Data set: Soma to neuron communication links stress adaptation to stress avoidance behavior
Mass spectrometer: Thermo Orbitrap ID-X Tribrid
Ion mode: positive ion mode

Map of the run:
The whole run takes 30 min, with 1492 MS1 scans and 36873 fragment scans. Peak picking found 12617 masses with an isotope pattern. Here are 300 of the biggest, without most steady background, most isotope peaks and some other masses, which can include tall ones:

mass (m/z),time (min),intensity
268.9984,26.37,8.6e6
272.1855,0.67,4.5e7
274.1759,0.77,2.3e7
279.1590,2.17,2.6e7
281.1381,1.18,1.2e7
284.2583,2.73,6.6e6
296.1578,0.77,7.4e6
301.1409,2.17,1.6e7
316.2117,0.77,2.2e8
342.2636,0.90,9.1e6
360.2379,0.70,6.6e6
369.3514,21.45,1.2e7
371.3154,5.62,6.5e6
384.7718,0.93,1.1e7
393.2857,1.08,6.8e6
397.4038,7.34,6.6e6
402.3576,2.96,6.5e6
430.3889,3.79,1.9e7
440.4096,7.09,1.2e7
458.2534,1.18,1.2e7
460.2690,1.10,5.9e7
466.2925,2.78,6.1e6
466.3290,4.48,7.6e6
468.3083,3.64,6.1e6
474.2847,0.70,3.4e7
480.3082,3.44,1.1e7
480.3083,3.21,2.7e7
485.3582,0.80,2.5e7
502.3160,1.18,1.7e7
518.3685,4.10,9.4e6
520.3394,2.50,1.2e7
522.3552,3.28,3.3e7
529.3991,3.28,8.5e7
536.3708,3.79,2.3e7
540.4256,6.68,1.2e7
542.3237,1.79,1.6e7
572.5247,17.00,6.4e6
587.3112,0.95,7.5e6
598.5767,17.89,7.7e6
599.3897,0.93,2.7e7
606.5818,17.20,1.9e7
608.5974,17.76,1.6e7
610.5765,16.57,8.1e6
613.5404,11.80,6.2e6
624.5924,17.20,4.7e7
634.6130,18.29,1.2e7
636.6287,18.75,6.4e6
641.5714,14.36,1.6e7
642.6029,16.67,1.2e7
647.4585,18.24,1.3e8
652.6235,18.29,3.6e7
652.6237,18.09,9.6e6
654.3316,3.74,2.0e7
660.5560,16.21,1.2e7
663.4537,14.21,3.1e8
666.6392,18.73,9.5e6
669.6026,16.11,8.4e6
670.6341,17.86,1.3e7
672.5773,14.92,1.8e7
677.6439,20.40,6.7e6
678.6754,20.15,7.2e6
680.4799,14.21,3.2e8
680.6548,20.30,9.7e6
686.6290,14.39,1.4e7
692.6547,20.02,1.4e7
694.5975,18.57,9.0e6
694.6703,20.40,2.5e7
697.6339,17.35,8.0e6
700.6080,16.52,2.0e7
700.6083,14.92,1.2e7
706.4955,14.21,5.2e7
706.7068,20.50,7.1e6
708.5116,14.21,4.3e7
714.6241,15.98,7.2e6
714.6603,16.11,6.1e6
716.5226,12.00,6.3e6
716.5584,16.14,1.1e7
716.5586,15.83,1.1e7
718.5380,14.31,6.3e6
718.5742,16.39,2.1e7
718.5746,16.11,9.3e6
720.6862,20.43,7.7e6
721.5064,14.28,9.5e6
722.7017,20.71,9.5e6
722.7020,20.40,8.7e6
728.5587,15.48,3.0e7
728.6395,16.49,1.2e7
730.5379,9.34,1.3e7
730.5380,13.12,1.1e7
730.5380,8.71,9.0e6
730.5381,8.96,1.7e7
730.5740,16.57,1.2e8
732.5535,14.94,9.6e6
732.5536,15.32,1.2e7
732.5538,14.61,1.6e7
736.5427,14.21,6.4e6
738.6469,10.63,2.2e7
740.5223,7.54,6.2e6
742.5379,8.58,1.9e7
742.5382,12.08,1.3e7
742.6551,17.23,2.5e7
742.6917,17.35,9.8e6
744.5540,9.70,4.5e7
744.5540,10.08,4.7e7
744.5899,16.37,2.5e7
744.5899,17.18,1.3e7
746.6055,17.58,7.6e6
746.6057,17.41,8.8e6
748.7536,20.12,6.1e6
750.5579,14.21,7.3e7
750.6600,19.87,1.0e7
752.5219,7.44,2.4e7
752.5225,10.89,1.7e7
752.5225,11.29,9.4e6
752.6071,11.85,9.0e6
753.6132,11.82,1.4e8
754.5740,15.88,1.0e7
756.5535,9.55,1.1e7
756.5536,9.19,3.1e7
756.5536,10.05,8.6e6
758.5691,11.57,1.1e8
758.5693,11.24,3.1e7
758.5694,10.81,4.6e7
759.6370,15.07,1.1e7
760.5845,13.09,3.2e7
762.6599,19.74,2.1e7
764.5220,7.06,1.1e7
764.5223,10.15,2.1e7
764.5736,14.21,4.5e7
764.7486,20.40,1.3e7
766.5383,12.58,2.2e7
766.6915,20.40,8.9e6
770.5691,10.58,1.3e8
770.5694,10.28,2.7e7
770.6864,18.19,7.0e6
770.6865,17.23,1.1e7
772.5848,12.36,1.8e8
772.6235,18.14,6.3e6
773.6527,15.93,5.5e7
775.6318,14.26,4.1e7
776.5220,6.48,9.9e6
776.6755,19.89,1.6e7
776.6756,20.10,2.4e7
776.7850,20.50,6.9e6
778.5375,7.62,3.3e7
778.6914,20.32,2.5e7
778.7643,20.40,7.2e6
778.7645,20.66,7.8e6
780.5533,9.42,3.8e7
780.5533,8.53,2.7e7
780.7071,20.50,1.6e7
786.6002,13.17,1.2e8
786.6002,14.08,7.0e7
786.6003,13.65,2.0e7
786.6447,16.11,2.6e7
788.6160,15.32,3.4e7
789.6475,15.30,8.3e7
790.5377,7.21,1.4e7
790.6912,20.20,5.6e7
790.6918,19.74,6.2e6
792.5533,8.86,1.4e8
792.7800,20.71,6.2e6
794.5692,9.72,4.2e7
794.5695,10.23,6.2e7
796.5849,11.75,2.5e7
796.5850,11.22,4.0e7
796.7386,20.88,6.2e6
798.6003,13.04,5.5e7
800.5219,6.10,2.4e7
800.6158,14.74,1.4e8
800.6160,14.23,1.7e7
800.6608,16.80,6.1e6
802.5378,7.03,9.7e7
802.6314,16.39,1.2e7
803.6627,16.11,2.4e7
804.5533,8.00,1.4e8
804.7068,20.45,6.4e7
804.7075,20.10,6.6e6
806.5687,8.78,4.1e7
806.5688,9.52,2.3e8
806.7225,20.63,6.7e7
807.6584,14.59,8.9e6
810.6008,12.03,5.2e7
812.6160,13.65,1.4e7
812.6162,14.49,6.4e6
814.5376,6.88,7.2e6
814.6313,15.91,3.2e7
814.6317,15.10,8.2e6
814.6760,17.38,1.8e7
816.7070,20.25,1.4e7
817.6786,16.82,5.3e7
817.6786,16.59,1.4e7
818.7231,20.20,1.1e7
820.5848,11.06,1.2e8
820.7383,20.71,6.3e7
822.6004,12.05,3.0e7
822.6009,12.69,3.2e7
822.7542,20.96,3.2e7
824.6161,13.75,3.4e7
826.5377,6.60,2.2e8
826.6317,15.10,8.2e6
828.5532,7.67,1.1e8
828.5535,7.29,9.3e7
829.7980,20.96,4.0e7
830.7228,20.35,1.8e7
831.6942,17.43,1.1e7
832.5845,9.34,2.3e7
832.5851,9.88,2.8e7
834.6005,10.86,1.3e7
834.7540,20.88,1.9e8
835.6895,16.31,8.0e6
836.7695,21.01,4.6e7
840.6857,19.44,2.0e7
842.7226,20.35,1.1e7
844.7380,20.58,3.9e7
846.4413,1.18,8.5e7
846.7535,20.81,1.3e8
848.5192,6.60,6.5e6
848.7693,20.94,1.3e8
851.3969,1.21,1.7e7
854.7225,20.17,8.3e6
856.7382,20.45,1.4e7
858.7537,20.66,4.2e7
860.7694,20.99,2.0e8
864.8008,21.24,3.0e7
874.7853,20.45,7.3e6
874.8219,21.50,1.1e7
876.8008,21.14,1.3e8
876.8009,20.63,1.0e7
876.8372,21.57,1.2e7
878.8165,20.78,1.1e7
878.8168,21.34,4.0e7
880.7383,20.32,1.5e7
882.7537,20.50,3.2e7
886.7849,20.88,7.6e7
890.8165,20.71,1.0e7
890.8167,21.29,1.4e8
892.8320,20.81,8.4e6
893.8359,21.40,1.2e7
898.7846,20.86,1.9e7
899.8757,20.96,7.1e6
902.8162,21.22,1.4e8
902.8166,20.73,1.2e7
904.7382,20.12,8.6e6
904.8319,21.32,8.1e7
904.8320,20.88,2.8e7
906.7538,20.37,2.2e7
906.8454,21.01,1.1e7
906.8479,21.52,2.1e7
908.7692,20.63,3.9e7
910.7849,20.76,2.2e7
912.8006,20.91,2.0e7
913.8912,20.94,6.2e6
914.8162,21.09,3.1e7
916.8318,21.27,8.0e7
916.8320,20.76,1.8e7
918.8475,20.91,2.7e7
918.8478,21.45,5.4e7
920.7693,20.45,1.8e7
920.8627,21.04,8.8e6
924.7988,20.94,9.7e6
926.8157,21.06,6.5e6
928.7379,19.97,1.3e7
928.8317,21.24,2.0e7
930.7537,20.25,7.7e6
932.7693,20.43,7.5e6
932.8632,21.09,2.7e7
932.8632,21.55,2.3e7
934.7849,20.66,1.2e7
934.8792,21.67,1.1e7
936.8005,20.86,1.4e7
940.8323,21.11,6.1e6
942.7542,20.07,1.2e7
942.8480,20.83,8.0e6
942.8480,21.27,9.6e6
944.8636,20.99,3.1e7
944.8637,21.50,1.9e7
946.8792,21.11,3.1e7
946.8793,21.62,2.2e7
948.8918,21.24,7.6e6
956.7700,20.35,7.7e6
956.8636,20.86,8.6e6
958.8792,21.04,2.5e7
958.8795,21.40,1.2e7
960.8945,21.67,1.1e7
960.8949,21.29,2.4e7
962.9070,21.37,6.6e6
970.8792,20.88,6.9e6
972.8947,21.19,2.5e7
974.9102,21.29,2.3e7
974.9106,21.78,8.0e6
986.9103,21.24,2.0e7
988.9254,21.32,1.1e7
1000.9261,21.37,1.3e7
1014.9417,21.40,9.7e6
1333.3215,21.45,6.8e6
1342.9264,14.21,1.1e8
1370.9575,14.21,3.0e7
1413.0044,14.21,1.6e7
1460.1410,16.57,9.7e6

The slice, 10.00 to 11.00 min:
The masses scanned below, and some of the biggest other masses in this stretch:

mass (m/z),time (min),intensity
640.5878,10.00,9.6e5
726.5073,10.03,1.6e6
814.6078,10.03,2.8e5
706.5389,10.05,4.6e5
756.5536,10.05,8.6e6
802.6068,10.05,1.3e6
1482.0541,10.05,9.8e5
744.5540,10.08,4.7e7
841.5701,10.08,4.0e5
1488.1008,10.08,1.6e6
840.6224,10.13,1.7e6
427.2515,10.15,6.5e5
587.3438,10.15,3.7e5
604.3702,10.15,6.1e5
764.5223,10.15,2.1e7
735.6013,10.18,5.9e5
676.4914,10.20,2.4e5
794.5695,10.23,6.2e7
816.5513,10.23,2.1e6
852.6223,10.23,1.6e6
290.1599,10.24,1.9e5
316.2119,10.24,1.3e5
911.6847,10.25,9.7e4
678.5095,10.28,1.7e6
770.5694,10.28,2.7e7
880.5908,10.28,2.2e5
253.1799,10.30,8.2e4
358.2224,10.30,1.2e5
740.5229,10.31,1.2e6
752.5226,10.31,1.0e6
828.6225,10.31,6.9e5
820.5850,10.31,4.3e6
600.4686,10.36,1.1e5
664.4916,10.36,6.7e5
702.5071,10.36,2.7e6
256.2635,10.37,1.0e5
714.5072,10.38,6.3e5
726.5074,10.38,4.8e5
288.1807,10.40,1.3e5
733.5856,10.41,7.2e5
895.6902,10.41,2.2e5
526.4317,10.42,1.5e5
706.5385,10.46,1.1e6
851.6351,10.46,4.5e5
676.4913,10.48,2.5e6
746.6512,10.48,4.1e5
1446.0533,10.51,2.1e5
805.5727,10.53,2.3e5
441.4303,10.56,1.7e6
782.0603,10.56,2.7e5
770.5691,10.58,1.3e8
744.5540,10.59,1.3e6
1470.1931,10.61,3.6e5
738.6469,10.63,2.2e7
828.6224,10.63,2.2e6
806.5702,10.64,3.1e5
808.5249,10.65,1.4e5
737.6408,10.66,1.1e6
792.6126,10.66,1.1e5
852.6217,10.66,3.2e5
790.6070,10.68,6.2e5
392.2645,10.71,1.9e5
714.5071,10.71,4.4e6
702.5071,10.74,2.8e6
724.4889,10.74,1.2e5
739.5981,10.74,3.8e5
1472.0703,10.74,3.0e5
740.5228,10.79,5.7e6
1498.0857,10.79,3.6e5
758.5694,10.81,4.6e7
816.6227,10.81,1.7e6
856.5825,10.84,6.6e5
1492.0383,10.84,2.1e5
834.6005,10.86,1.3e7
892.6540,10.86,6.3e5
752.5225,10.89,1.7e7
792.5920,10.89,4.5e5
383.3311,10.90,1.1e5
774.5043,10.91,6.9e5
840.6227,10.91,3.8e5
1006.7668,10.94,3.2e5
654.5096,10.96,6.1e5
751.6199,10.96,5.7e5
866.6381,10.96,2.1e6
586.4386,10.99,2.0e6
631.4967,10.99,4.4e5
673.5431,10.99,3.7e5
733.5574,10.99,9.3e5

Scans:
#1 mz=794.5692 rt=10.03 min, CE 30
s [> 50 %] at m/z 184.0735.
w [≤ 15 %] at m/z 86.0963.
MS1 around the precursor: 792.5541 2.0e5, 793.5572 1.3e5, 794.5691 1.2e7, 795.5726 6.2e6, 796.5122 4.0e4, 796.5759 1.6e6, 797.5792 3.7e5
Ion C45H81NO8P+, likely [M+H]+ of C45H80NO8P; structure open. Estimated probability 1.00.
Peaks: 184.0735 C5H15NO4P+

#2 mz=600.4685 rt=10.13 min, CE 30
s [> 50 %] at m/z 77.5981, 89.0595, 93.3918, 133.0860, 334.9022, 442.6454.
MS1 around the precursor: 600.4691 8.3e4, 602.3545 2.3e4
[M+NH4]+ of C30H62O10; probably Polidocanol, CCCCCCCCCCCCOCCOCCOCCOCCOCCOCCOCCOCCOCCO or a near isomer. Some main peaks are unassigned, so the spectrum may be mixed.

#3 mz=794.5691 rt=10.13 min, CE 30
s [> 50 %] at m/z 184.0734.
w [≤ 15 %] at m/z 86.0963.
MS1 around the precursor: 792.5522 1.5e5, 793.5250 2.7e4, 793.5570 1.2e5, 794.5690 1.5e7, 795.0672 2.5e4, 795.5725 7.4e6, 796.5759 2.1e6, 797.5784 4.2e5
Ion C45H81NO8P+, likely [M+H]+ of C45H80NO8P; structure open. Estimated probability 1.00.
Peaks: 184.0734 C5H15NO4P+

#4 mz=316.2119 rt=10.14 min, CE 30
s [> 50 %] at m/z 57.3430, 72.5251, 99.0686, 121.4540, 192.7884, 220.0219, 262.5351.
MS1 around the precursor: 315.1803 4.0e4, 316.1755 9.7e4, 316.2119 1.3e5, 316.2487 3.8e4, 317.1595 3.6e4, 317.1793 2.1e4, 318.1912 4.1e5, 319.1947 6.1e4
Ion formula probably C16H30NO5+. Some main peaks are unassigned, so the spectrum may be mixed. The spectrum may be mixed.

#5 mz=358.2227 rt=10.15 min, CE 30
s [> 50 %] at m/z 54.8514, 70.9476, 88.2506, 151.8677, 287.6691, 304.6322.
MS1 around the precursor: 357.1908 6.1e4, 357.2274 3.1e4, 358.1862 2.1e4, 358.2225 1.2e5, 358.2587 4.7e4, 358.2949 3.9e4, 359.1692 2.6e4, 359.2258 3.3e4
Ion formula probably C18H32NO6+. This ion alone may not settle the call. Some main peaks are unassigned, so the spectrum may be mixed. The spectrum may be mixed.

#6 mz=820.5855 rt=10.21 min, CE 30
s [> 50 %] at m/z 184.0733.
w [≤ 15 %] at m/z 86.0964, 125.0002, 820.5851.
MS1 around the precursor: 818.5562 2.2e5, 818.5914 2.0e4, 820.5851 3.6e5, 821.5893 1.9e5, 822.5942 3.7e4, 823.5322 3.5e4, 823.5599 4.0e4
Composition C47H83NO8P+; not identified further. Estimated probability 0.99.
Peaks: 184.0733 C5H15NO4P+; 820.5851 precursor

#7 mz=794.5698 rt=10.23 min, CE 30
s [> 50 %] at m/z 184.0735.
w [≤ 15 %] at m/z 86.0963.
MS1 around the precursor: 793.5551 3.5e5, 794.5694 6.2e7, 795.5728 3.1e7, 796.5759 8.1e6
Ion C45H81NO8P+, likely [M+H]+ of C45H80NO8P; structure open. Estimated probability 1.00.
Peaks: 184.0735 C5H15NO4P+

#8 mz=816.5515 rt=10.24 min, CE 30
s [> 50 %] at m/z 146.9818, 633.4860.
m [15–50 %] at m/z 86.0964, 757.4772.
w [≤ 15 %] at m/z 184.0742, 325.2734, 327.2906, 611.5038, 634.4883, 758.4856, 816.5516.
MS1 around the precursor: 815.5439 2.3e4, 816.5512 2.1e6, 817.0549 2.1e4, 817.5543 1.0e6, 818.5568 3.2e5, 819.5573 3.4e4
This mass peaks at the same time as that of scan 1, and the two masses fit one molecule, C45H80NO8P, as [M+H]+ there and [M+Na]+ here. That would make the ion C45H80NNaO8P+.
Peaks: 86.0964 C5H12N+; 146.9818 C2H5NaO4P+; 611.5038 C40H67O4+; 757.4772 C42H71NaO8P+ (C3H9N lost); 816.5516 precursor

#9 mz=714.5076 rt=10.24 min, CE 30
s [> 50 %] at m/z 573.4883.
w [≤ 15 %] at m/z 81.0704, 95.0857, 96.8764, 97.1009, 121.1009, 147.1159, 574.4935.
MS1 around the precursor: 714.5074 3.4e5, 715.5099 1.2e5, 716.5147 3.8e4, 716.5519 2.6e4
Level 3: PE 34:3 | C39H72NO8P | [M+H]+.
Peaks: 81.0704 C6H9+; 95.0857 C7H11+; 97.1009 C7H13+; 121.1009 C9H13+; 147.1159 C11H15+; 573.4883 C37H65O4+

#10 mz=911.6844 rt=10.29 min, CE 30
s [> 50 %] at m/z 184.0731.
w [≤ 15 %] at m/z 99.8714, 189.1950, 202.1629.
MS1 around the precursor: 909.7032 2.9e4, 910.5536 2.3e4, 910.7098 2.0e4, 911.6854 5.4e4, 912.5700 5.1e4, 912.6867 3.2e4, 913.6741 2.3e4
Probably PS O-45:5, C51H92NO9P, as [M+NH4]+. Estimated probability 0.71.
Peaks: 184.0731 C5H15NO4P+; 189.1950 C10H25N2O+

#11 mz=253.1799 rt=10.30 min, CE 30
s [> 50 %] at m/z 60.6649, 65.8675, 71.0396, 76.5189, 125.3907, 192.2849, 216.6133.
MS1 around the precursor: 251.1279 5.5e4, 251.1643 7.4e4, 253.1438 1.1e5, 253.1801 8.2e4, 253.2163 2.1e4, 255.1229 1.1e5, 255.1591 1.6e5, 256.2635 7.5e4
Ion formula probably C15H25O3+. A better scan would help confirm this. Some main peaks are unassigned, so the spectrum may be mixed. The spectrum may be mixed.

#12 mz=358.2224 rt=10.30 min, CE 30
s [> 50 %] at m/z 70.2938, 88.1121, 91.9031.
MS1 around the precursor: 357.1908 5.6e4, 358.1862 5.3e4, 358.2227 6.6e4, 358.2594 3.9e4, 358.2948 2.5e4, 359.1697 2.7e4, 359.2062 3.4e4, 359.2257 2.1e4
Ion formula probably C18H32NO6+. This ion alone may not settle the call. Some main peaks are unassigned, so the spectrum may be mixed. The spectrum may be mixed.

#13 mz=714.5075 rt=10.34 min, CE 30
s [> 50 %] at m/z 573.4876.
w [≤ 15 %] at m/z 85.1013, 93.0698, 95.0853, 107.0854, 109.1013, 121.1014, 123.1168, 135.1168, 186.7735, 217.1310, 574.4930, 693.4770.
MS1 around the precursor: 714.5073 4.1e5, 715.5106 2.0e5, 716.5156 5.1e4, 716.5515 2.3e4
[M+H]+ of PE 34:3, C39H72NO8P (rule-based lipid annotation).
Peaks: 85.1013 C6H13+; 93.0698 C7H9+; 95.0853 C7H11+; 107.0854 C8H11+; 109.1013 C8H13+; 121.1014 C9H13+; 123.1168 C9H15+; 135.1168 C10H15+; 573.4876 C37H65O4+

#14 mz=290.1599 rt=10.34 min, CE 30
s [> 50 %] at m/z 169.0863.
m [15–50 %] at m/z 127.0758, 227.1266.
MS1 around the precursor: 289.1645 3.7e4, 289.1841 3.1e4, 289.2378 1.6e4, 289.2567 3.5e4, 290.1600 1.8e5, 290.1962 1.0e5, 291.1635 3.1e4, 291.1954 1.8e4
Composition C13H24NO6+; not identified further. Estimated probability 0.95.
Peaks: 127.0758 C7H11O2+; 169.0863 C9H13O3+; 227.1266 C12H19O4+ (CH5NO2 lost)

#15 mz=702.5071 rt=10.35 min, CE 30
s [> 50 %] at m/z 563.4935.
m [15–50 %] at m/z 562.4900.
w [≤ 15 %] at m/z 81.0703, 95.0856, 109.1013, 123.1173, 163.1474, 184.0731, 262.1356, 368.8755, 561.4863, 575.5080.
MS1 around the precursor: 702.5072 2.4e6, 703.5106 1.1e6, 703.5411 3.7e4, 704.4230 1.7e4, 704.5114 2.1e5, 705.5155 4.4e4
Composition C38H73NO8P+; not identified further. Estimated probability 0.97. Likely class: Glycerophospholipids.
Peaks: 81.0703 C6H9+; 95.0856 C7H11+; 109.1013 C8H13+; 123.1173 C9H15+; 163.1474 C12H19+; 184.0731 C5H15NO4P+; 561.4863 C36H65O4+

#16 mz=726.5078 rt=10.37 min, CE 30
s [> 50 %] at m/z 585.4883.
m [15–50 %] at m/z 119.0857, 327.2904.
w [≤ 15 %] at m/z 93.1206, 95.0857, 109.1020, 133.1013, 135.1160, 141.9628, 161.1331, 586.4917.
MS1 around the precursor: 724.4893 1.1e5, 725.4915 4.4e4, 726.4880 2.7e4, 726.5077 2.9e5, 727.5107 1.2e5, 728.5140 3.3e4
[M+H]+ of PE 35:4, C40H72NO8P (rule-based lipid annotation).
Peaks: 95.0857 C7H11+; 109.1020 C8H13+; 119.0857 C9H11+; 133.1013 C10H13+; 135.1160 C10H15+; 161.1331 C12H17+; 585.4883 C38H65O4+

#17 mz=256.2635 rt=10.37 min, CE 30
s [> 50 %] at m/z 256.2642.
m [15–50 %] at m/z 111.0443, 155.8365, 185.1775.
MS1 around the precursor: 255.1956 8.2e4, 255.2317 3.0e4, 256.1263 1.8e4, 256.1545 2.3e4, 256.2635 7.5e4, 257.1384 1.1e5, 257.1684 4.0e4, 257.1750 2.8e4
Ion formula probably C16H34NO+.

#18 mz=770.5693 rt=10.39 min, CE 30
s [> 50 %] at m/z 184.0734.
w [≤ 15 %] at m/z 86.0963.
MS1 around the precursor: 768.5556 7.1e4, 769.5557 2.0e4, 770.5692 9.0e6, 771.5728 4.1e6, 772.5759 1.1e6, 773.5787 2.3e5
Ion C43H81NO8P+, likely [M+H]+ of C43H80NO8P; structure open. Estimated probability 0.98.
Peaks: 184.0734 C5H15NO4P+

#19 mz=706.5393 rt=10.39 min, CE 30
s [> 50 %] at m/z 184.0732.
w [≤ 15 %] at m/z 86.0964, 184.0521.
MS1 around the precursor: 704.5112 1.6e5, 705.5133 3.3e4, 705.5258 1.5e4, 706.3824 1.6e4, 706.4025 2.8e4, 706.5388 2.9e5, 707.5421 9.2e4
[M+H]+ of PC 30:0, C38H76NO8P (rule-based lipid annotation).
Peaks: 184.0732 C5H15NO4P+

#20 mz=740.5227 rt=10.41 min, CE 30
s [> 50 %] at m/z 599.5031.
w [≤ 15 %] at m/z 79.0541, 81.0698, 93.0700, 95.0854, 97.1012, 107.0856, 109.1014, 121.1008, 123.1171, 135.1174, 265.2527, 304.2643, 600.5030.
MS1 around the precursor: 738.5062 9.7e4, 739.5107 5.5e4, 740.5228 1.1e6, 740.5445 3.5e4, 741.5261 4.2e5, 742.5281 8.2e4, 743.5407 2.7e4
Fragments are those of a phosphatidylethanolamine. Mass fits PE 36:4, C41H74NO8P, as [M+H]+.
Peaks: 81.0698 C6H9+; 93.0700 C7H9+; 95.0854 C7H11+; 107.0856 C8H11+; 109.1014 C8H13+; 121.1008 C9H13+; 123.1171 C9H15+; 135.1174 C10H15+; 265.2527 C18H33O+; 599.5031 C39H67O4+

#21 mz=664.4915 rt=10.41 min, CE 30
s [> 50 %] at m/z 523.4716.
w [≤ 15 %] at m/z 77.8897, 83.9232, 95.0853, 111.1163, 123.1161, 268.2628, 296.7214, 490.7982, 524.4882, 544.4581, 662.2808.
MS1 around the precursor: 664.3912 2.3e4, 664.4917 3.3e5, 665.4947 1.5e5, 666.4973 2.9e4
phosphatidylethanolamine; PE 30:0; C35H70NO8P; [M+H]+.
Peaks: 95.0853 C7H11+; 111.1163 C8H15+; 123.1161 C9H15+; 268.2628 C17H34NO+; 523.4716 C33H63O4+

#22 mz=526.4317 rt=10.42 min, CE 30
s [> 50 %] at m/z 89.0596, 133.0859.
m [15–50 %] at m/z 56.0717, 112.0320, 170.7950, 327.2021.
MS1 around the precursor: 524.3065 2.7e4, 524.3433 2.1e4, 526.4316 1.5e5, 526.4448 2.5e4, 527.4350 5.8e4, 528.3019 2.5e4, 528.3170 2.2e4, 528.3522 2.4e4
Ion C27H60NO8+, likely [M+NH4]+ of C27H56O8; structure open. Estimated probability 0.95. Likely class: Organooxygen compounds.

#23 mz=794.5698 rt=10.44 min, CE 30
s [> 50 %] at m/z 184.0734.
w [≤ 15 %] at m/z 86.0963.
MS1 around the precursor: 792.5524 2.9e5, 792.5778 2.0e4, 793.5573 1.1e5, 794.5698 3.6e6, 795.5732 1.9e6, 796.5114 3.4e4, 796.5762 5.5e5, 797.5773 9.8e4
Ion C45H81NO8P+, likely [M+H]+ of C45H80NO8P; structure open. Estimated probability 1.00.
Peaks: 184.0734 C5H15NO4P+

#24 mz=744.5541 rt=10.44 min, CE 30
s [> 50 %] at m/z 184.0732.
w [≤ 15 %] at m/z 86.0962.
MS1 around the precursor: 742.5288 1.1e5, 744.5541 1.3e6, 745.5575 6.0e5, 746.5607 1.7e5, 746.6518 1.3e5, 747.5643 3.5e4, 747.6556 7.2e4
Ion C41H79NO8P+, likely [M+H]+ of C41H78NO8P; structure open. Estimated probability 1.00. Likely class: Glycerophospholipids.
Peaks: 184.0732 C5H15NO4P+

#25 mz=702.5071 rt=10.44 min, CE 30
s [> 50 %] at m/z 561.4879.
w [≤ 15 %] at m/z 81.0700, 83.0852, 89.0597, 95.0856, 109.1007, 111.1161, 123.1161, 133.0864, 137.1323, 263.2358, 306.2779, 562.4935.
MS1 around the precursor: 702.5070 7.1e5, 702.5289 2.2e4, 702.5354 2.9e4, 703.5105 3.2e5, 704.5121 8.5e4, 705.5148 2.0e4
Lipid: PE 33:2 (C38H72NO8P, [M+H]+).
Peaks: 81.0700 C6H9+; 83.0852 C6H11+; 95.0856 C7H11+; 109.1007 C8H13+; 123.1161 C9H15+; 137.1323 C10H17+; 263.2358 C18H31O+; 561.4879 C36H65O4+

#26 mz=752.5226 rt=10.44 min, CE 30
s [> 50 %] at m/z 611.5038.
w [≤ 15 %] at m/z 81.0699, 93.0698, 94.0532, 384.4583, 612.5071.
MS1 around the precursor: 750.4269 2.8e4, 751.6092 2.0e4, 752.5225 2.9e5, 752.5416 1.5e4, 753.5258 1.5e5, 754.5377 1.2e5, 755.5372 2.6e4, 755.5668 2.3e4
Lipid: PE 37:5 (C42H74NO8P, [M+H]+). Sum composition; the individual chains are not resolved.
Peaks: 81.0699 C6H9+; 93.0698 C7H9+; 611.5038 C40H67O4+

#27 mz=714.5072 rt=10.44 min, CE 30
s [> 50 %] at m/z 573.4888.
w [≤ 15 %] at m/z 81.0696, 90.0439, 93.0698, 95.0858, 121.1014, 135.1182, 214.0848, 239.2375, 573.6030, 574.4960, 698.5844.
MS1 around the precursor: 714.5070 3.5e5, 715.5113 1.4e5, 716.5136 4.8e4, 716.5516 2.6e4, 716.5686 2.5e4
Lipid: PE 34:3 (C39H72NO8P, [M+H]+).
Peaks: 81.0696 C6H9+; 93.0698 C7H9+; 95.0858 C7H11+; 121.1014 C9H13+; 239.2375 C16H31O+; 574.4960 C33H69NO4P+

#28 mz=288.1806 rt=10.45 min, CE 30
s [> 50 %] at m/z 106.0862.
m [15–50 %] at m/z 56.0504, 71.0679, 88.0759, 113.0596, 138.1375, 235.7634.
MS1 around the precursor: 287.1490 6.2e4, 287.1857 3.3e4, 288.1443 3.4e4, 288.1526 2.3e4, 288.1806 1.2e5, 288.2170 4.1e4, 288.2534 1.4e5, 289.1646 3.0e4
Composition C14H26NO5+; not identified further. Estimated probability 0.97.
Peaks: 88.0759 C4H10NO+; 106.0862 C4H12NO2+; 113.0596 C6H9O2+

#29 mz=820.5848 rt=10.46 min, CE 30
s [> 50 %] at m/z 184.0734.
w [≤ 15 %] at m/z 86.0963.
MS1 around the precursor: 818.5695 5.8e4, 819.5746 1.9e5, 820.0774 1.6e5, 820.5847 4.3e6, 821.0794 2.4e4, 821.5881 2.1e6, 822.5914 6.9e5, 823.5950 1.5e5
Ion C47H83NO8P+, likely [M+H]+ of C47H82NO8P; structure open. Estimated probability 0.96.
Peaks: 184.0734 C5H15NO4P+

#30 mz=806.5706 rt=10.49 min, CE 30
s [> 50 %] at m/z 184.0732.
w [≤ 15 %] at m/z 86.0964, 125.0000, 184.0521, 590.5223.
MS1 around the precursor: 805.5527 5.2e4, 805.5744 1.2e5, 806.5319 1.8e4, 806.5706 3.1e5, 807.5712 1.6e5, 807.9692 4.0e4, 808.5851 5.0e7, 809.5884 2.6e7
Fragments are those of a phosphatidylcholine. Mass fits PC 38:6, C46H80NO8P, as [M+H]+.
Peaks: 86.0964 C5H12N+; 184.0732 C5H15NO4P+

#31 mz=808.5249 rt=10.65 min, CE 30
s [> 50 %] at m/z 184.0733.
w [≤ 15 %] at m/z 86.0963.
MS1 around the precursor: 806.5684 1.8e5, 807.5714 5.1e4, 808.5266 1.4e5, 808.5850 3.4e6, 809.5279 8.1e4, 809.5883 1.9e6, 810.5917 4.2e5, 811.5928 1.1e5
Composition C43H80KNO8P+; not identified further. This ion alone may not settle the call. Estimated probability 0.97.

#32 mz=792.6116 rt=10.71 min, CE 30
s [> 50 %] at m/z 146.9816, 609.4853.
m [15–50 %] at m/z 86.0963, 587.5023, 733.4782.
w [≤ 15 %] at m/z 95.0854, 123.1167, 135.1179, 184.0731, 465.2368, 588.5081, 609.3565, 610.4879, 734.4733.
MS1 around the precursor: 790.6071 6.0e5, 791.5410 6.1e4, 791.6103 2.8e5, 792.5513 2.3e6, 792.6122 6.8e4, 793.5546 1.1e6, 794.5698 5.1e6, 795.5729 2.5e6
Low-mass fragments fit 95.0854 C7H11+, 86.0963 C5H12N+. No confident formula. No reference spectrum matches. The spectrum may be mixed.

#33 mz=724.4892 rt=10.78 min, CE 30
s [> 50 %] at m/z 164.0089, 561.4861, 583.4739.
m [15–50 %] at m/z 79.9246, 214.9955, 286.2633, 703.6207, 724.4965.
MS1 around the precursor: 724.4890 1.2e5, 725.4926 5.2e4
Ion formula probably C38H72NNaO8P+.
Peaks: 164.0089 C2H8NNaO4P+; 561.4861 C36H65O4+

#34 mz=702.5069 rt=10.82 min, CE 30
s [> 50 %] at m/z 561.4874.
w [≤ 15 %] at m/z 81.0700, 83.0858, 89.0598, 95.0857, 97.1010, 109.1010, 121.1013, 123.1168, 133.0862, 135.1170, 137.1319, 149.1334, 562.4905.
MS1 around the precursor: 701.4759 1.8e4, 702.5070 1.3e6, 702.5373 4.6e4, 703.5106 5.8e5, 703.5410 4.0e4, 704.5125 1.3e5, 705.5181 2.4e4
Level 3: PE 33:2 | C38H72NO8P | [M+H]+. Sum composition; the individual chains are not resolved.
Peaks: 81.0700 C6H9+; 83.0858 C6H11+; 95.0857 C7H11+; 109.1010 C8H13+; 121.1013 C9H13+; 123.1168 C9H15+; 135.1170 C10H15+; 561.4874 C36H65O4+

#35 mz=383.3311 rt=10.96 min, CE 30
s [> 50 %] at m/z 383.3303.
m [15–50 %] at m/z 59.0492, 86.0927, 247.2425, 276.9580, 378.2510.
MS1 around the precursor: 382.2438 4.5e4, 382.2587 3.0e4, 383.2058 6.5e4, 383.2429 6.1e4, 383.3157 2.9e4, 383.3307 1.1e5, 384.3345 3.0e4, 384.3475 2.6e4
Ion formula probably C27H43O+. The spectrum may be mixed.

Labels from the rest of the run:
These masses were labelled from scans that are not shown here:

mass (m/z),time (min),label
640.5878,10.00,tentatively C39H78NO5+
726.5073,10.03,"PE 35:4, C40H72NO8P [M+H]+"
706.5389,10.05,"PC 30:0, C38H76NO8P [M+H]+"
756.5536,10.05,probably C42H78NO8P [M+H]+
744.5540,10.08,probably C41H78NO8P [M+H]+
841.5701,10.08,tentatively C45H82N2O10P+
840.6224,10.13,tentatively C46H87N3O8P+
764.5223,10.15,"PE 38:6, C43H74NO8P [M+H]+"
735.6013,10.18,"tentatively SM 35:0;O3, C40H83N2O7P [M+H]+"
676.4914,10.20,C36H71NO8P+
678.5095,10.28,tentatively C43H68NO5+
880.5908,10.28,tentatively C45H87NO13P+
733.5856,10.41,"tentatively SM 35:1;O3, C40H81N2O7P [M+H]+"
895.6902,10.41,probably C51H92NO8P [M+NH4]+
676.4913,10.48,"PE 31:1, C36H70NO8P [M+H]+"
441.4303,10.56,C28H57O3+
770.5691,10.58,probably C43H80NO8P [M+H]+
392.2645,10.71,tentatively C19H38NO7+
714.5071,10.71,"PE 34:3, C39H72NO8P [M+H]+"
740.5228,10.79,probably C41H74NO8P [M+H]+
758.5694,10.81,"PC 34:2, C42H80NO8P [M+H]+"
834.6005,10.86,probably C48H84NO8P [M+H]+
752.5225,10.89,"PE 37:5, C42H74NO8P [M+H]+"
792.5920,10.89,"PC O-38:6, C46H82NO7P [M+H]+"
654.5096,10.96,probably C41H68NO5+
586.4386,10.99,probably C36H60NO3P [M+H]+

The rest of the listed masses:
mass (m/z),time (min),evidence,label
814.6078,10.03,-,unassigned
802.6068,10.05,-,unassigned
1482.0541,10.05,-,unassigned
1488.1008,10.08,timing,probably [2M+H]+ of the molecule that gives 744.5540 (C41H78NO8P)
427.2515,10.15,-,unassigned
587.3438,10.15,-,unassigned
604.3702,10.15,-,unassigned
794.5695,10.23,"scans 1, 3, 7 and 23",probably C45H80NO8P [M+H]+
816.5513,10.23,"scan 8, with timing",probably [M+Na]+ of the molecule that gives 794.5695 (C45H80NO8P)
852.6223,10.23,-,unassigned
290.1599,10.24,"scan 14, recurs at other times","C13H24NO6+ (perhaps background, or a peak's tail)"
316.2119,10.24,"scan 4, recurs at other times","tentatively C16H30NO5+ (the spectrum may be mixed) (perhaps background, or a peak's tail)"
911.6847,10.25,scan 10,"likely PS O-45:5, C51H92NO9P [M+NH4]+"
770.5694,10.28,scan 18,probably C43H80NO8P [M+H]+
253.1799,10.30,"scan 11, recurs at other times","tentatively C15H25O3+ (the spectrum may be mixed) (perhaps background, or a peak's tail)"
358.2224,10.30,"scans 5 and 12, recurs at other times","tentatively C18H32NO6+ (the spectrum may be mixed) (perhaps background, or a peak's tail)"
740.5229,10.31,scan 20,"PE 36:4, C41H74NO8P [M+H]+"
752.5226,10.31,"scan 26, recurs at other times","PE 37:5, C42H74NO8P [M+H]+ (perhaps background, or a peak's tail)"
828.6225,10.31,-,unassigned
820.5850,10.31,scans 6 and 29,probably C47H82NO8P [M+H]+
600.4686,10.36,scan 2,"likely Polidocanol or an isomer, C30H62O10 [M+NH4]+ (the spectrum may be mixed), usually a lab contaminant"
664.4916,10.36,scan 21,"PE 30:0, C35H70NO8P [M+H]+"
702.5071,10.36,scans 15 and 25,"PE 33:2, C38H72NO8P [M+H]+"
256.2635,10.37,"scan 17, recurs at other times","tentatively C16H34NO+ (perhaps background, or a peak's tail)"
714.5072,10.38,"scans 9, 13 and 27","PE 34:3, C39H72NO8P [M+H]+"
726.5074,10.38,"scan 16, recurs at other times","PE 35:4, C40H72NO8P [M+H]+ (perhaps background, or a peak's tail)"
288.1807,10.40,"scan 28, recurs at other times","C14H26NO5+ (perhaps background, or a peak's tail)"
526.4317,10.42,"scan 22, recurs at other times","probably C27H56O8 [M+NH4]+ (perhaps background, or a peak's tail)"
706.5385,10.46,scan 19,"PC 30:0, C38H76NO8P [M+H]+"
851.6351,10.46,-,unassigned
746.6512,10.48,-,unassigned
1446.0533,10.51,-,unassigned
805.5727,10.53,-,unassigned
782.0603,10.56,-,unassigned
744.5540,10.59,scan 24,probably C41H78NO8P [M+H]+
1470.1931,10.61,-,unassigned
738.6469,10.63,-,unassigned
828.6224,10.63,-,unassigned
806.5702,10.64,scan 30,"PC 38:6, C46H80NO8P [M+H]+"
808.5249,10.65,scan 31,probably C43H80KNO8P+
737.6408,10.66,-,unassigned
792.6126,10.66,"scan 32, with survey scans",probably an isotope peak of 790.6070
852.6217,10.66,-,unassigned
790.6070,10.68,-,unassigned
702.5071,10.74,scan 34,"PE 33:2, C38H72NO8P [M+H]+"
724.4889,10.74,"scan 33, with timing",probably [M+Na]+ of the molecule that gives 702.5071 (PE 33:2)
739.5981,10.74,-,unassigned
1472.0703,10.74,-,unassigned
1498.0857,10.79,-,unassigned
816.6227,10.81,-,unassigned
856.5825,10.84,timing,probably [M+Na]+ of the molecule that gives 834.6005 (C48H84NO8P)
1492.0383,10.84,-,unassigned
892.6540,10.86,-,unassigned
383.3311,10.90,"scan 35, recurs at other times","tentatively C27H43O+ (the spectrum may be mixed) (perhaps background, or a peak's tail)"
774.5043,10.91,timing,probably [M+Na]+ of the molecule that gives 752.5225 (PE 37:5)
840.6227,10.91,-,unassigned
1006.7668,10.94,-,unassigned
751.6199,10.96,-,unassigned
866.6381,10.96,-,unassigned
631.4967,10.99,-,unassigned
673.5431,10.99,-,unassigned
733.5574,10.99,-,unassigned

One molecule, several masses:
- At 10.08 min, 2 masses probably come from one molecule, C41H78NO8P: 744.5540 [M+H]+ and 1488.1008 [2M+H]+.
- At 10.23 min, 2 masses probably come from one molecule, C45H80NO8P: 794.5695 [M+H]+ and 816.5513 [M+Na]+.
- At 10.74 min, 2 masses probably come from one molecule, PE 33:2 (C38H72NO8P): 702.5071 [M+H]+ and 724.4889 [M+Na]+.
- At 10.86 min, 2 masses probably come from one molecule, C48H84NO8P: 834.6005 [M+H]+ and 856.5825 [M+Na]+.
- At 10.89 min, 2 masses probably come from one molecule, PE 37:5 (C42H74NO8P): 752.5225 [M+H]+ and 774.5043 [M+Na]+.